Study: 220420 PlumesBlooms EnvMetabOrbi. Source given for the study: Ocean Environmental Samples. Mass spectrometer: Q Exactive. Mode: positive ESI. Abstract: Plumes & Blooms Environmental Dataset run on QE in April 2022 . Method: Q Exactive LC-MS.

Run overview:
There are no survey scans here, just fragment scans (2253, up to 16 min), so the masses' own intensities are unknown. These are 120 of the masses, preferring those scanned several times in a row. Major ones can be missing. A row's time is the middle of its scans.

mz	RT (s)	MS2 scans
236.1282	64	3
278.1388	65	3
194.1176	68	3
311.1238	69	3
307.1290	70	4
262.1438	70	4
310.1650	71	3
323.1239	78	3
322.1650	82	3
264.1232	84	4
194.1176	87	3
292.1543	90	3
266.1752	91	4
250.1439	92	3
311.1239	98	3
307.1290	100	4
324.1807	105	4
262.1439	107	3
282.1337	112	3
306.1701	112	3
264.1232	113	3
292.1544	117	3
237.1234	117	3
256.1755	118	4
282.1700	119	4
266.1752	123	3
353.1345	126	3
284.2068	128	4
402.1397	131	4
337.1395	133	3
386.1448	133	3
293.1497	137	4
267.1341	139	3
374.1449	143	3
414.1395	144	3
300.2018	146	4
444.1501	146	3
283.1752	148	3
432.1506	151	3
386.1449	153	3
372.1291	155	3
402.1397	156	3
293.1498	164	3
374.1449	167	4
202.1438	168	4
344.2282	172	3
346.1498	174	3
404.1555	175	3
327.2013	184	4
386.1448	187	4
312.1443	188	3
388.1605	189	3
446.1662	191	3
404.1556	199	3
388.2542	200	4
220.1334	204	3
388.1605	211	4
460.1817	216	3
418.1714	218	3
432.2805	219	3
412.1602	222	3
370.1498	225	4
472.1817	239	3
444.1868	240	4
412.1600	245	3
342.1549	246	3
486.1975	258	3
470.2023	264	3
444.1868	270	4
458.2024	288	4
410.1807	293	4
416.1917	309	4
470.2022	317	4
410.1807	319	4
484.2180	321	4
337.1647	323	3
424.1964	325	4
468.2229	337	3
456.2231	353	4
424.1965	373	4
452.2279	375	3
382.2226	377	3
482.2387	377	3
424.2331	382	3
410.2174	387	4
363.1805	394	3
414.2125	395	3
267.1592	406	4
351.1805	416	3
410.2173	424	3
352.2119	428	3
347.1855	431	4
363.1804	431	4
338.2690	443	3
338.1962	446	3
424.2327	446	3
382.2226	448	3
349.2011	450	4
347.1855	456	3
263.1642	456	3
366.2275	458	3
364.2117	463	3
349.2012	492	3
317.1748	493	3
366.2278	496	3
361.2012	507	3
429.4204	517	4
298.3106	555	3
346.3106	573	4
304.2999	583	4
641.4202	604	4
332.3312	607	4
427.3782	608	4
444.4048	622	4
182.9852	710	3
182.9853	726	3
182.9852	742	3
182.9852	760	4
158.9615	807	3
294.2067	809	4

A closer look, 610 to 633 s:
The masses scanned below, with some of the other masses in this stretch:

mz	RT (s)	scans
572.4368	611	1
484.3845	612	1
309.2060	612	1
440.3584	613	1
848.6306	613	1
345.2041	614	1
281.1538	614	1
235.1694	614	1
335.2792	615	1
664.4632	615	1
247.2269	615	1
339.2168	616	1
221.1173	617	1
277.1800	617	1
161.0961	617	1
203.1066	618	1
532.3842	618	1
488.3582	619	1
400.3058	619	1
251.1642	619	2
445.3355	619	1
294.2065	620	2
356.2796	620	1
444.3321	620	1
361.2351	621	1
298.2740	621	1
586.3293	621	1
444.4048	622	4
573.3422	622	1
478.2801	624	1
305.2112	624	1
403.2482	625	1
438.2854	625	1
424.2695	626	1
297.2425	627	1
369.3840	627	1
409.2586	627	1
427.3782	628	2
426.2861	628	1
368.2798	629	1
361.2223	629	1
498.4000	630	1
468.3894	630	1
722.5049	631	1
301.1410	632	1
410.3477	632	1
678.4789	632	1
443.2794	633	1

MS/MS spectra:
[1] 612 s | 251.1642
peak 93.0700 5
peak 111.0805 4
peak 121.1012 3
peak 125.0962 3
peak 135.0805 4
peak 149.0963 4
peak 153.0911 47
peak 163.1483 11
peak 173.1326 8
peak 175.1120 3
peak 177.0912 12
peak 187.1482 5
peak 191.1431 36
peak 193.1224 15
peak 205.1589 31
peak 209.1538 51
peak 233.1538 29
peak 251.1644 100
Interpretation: C15H23O3+; most likely C15H22O3 as [M+H]+. No structure assigned.

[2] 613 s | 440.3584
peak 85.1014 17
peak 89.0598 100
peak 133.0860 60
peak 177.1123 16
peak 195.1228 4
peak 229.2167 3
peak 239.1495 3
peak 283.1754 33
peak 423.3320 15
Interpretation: C22H50NO7+; most likely C22H46O7 as [M+NH4]+. No structure assigned. Likely class: Organooxygen compounds.
Structure candidates for C22H46O7 [M+NH4]+, most likely first: 0.45 CCCCCCCCCCOCCOCCOCCOCCOCCOCCO; 0.06 CC(C)CCCCCCCOCCOCCOCCOCCOCCOCCO; 0.49 other

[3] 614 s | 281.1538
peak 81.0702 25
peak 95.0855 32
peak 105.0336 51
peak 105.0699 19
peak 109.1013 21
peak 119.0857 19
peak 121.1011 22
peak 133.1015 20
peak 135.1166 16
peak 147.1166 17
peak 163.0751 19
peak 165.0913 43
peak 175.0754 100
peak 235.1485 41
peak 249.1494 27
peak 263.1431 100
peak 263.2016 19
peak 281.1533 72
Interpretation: Composition C19H21O2+; not identified further.

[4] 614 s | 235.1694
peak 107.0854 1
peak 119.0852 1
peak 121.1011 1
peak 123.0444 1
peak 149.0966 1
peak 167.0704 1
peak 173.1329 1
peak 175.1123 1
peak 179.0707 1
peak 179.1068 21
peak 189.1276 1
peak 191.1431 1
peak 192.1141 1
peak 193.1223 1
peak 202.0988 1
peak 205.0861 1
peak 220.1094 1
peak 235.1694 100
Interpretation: Composition C15H23O2+; not identified further.

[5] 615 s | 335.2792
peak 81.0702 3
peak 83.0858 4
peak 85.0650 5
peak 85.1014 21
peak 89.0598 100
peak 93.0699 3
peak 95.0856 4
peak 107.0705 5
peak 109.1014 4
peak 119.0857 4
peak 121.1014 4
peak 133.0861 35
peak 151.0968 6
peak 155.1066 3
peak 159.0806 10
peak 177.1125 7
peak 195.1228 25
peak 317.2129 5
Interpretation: C18H39O5+; most likely C18H38O5 as [M+H]+. No structure assigned. Likely class: Organooxygen compounds.

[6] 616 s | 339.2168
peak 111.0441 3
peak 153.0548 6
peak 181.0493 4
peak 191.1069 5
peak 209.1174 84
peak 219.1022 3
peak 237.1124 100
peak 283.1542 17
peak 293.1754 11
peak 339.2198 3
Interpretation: C19H31O5+; most likely C19H30O5 as [M+H]+. No structure assigned.

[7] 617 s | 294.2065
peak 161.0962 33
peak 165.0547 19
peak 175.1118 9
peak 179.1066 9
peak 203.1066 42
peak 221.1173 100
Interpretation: Composition C17H28NO3+; not identified further. Likely class: Benzene and substituted derivatives.

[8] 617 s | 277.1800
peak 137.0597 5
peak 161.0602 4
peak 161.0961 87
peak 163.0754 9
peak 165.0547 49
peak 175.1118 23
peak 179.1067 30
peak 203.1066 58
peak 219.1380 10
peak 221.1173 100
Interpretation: Composition C17H25O3+; not identified further.

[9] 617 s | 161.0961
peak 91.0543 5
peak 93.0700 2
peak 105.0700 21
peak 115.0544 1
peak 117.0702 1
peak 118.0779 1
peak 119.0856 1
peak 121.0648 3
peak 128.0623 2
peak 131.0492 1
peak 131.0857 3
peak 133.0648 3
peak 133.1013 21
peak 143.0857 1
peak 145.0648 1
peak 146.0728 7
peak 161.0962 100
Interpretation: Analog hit: 4-Phenyl-3-buten-2-one | CC(=O)C=Cc1ccccc1 | [M+H]+ | delta +14.0157 | +CH2. Ion C11H13O+, neutral C11H12O. Suggests one more CH2 (methylated form or homolog). Treat the relationship as a lead only.

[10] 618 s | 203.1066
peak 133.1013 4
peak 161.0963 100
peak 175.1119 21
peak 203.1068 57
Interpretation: Composition C13H15O2+; not identified further.

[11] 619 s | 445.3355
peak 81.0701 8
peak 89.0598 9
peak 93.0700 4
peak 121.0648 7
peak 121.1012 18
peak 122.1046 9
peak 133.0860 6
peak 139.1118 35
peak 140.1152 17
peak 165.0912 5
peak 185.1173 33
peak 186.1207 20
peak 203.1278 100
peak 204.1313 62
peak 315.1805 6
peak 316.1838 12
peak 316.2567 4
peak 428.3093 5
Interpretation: C24H46NO6+; most likely C24H42O6 as [M+NH4]+. No structure assigned. What was isolated is the M+1 isotope of that ion.

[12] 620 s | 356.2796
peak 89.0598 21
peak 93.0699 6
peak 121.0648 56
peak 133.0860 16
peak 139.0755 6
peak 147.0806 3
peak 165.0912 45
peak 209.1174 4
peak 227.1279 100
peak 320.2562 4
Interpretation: Composition C20H38NO4+; not identified further.

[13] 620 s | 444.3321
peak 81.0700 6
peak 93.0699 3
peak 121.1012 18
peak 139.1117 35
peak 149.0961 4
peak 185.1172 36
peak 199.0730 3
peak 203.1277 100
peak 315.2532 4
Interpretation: C24H46NO6+; most likely C24H42O6 as [M+NH4]+. No structure assigned.

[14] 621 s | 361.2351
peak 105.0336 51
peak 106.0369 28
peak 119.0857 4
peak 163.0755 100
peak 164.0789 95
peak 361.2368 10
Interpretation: Ion formula probably C20H34NaO4+.

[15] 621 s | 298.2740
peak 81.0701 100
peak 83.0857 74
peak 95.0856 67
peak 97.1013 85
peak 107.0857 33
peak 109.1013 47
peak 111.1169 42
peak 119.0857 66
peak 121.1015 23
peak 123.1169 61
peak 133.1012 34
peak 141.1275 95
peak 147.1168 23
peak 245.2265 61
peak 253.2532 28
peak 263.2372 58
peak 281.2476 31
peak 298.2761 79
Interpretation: Composition C18H36NO2+; not identified further.

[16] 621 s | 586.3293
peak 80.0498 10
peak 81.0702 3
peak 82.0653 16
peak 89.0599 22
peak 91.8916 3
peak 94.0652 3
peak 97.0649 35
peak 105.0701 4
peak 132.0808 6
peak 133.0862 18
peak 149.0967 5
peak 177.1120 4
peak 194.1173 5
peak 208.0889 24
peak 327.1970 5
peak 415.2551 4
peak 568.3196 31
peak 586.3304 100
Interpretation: Precursor loses H2O to 568.3196. Fragments with one fitting formula: 133.0862 C6H13O3+, 97.0649 C6H9O+, 89.0599 C4H9O2+, 82.0653 C5H8N+, 80.0498 C5H6N+.

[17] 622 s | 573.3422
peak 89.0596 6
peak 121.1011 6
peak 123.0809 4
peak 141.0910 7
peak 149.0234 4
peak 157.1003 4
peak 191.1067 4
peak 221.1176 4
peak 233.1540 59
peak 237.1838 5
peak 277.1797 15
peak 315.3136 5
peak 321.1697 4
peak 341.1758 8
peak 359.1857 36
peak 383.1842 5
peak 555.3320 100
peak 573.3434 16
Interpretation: Ion formula probably C33H49O8+.

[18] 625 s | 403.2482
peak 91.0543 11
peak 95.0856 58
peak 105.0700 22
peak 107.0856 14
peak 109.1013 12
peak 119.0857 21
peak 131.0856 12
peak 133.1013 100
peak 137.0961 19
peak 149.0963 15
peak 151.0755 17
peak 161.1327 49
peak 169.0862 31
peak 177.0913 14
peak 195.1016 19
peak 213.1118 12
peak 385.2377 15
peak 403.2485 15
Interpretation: Composition C24H35O5+; not identified further.

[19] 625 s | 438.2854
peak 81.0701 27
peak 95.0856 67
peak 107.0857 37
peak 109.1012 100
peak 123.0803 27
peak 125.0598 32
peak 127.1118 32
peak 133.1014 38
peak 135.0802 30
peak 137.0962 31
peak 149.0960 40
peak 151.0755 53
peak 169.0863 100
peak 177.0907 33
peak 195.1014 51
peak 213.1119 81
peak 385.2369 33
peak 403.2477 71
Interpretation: Composition C24H40NO6+; not identified further.

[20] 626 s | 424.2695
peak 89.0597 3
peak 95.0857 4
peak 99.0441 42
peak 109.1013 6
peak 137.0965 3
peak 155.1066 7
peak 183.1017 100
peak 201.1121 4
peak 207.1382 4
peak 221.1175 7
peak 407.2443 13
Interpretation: C23H38NO6+; most likely C23H34O6 as [M+NH4]+. No structure assigned.

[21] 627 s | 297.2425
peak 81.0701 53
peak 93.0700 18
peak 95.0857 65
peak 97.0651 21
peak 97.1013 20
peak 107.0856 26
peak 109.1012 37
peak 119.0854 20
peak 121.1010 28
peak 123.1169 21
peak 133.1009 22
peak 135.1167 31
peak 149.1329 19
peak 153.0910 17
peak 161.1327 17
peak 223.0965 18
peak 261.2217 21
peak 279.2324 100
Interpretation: Composition C18H33O3+; not identified further.

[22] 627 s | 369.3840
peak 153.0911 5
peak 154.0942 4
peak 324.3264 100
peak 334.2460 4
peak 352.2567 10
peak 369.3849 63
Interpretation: Ion formula probably C23H49N2O+. This spectrum alone may not be enough to confirm it.
Structure candidates for C23H48N2O [M+H]+, most likely first: 0.44 Stearamidopropyl dimethylamine, CCCCCCCCCCCCCCCCCC(=O)NCCCN(C)C; 0.56 other

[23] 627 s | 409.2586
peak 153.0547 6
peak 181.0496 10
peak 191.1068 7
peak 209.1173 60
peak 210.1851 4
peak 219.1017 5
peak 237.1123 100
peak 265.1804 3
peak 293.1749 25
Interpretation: C23H37O6+; most likely C23H36O6 as [M+H]+. No structure assigned.

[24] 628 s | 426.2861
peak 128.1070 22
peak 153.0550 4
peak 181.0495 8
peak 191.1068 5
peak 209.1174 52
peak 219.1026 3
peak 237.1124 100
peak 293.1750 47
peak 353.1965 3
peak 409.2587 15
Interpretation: Comes out with scan 23, and the two masses fit one molecule, C23H36O6, as [M+H]+ there and [M+NH4]+ here. So this ion is probably C23H40NO6+.

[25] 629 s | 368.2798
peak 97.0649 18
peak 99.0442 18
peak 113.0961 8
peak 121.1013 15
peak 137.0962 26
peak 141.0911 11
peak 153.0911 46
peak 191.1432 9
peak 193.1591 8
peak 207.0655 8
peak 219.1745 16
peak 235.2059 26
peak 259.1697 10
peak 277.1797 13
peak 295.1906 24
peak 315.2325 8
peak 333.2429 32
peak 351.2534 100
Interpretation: C21H38NO4+; most likely C21H34O4 as [M+NH4]+. No structure assigned.

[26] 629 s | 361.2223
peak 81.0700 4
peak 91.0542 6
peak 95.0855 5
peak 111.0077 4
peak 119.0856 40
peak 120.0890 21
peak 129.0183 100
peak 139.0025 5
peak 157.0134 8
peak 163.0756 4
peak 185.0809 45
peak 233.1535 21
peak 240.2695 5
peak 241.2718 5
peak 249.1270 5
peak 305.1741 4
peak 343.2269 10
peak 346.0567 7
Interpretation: [M+H]+ of C18H32O7; best candidate, uncertain: Tributyl citrate, CCCCOC(=O)CC(O)(CC(=O)OCCCC)C(=O)OCCCC. Likely class: Carboxylic acids and derivatives.
Structure candidates for C18H32O7 [M+H]+, most likely first: 0.56 Tributyl citrate, CCCCOC(=O)CC(O)(CC(=O)OCCCC)C(=O)OCCCC; 0.12 dibutyl 2-(1-butylperoxyethenyl)-2-hydroxybutanedioate, C=C(OOCCCC)C(O)(CC(=O)OCCCC)C(=O)OCCCC; 0.09 tris(2-methylpropyl) 2-hydroxypropane-1,2,3-tricarboxylate, CC(C)COC(=O)CC(O)(CC(=O)OCC(C)C)C(=O)OCC(C)C; 0.04 CCCCOC(=O)CC(O)(CC(=O)OCC(C)C)C(=O)OCCCC; 0.04 CCCCOC(=O)CC(O)(CC(=O)OCC(C)C)C(=O)OCC(C)C; 0.15 other

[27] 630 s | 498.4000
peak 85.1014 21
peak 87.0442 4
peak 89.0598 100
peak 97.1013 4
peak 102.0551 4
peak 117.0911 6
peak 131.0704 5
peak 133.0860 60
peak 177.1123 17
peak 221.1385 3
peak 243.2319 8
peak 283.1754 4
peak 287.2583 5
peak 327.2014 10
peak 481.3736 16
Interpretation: Tentatively CCCCCCCCCCCOCCOCCOCCOCCOCCOCCOCCO or a related isomer (C25H52O8, [M+NH4]+).

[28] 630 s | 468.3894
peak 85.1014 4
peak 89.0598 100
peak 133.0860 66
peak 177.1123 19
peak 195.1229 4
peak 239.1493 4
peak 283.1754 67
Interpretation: C24H54NO7+; most likely C24H50O7 as [M+NH4]+. No structure assigned. Likely class: Organooxygen compounds.
Structure candidates for C24H50O7 [M+NH4]+, most likely first: 0.21 Hexaethylene glycol monododecyl ether, CCCCCCCCCCCCOCCOCCOCCOCCOCCOCCO; 0.05 CCCCCCCCCCC(C)OCCOCCOCCOCCOCCOCCO (in silico); 0.74 other

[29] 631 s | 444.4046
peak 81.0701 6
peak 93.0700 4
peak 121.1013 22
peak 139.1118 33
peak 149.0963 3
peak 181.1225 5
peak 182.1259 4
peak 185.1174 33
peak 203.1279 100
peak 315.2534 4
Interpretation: C26H54NO4+; most likely C26H50O4 as [M+NH4]+. No structure assigned. Likely class: Fatty Acyls.
Structure candidates for C26H50O4 [M+NH4]+, most likely first: 0.22 bis (2ethylhexyl) sebacate, CCCCC(CC)COC(=O)CCCCCCCCC(=O)OCC(CC)CCCC; 0.08 Dioctyl sebacate, CCCCCCCCOC(=O)CCCCCCCCC(=O)OCCCCCCCC; 0.70 other

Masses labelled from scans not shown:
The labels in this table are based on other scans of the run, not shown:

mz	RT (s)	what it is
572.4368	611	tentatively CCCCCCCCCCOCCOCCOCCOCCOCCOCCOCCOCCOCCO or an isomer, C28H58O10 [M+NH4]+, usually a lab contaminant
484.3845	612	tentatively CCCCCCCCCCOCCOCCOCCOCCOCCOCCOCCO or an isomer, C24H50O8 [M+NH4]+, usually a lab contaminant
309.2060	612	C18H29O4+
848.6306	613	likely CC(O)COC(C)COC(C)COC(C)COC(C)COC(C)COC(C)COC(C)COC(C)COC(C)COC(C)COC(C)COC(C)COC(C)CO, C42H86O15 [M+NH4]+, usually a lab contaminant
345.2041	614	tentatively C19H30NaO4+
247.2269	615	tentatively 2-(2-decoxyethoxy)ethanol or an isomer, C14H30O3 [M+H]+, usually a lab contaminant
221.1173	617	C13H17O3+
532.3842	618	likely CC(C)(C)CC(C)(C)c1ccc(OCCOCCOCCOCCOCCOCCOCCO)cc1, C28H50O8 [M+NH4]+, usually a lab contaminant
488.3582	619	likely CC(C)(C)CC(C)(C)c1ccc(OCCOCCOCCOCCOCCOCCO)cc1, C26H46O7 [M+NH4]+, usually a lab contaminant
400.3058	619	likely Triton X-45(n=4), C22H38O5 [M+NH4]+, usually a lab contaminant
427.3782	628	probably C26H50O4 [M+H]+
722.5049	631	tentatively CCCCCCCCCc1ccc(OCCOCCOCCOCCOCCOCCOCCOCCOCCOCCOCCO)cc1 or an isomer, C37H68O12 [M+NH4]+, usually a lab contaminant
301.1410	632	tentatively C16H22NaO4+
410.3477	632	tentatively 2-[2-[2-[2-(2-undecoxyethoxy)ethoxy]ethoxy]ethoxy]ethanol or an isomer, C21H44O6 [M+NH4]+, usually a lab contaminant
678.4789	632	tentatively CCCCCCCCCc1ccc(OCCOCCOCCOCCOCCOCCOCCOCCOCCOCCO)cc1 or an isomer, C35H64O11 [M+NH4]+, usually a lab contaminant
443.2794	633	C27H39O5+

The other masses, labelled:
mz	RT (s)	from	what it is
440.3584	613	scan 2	probably C22H46O7 [M+NH4]+
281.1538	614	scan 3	C19H21O2+
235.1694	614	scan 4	C15H23O2+
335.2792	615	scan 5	probably C18H38O5 [M+H]+
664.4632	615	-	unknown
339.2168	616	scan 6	probably C19H30O5 [M+H]+
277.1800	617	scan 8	C17H25O3+
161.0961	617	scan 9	probably C11H12O [M+H]+
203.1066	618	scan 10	C13H15O2+
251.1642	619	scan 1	probably C15H22O3 [M+H]+
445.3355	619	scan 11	perhaps an isotope peak of C24H46NO6+
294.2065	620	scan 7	C17H28NO3+
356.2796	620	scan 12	C20H38NO4+, in a PEG-type series, so probably a contaminant
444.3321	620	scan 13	probably C24H42O6 [M+NH4]+, in a PEG-type series, so probably a contaminant
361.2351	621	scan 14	tentatively C20H34NaO4+
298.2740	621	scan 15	C18H36NO2+
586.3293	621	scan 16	unknown
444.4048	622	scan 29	probably C26H50O4 [M+NH4]+
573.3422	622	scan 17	tentatively C33H49O8+
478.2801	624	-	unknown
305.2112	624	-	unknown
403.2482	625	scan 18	C24H35O5+
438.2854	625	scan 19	C24H40NO6+
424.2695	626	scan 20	probably C23H34O6 [M+NH4]+
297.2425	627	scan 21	C18H33O3+
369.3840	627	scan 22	tentatively C23H49N2O+
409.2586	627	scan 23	probably C23H36O6 [M+H]+
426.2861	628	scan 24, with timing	probably [M+NH4]+ of the molecule that gives 409.2586 (C23H36O6)
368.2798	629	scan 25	probably C21H34O4 [M+NH4]+
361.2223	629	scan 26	tentatively Tributyl citrate, C18H32O7 [M+H]+, usually a lab contaminant
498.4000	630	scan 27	tentatively CCCCCCCCCCCOCCOCCOCCOCCOCCOCCOCCO or an isomer, C25H52O8 [M+NH4]+, usually a lab contaminant
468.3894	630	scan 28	probably C24H50O7 [M+NH4]+

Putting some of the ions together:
- At 627 s, 2 masses probably come from one molecule, C23H36O6: 409.2586 [M+H]+ and 426.2861 [M+NH4]+.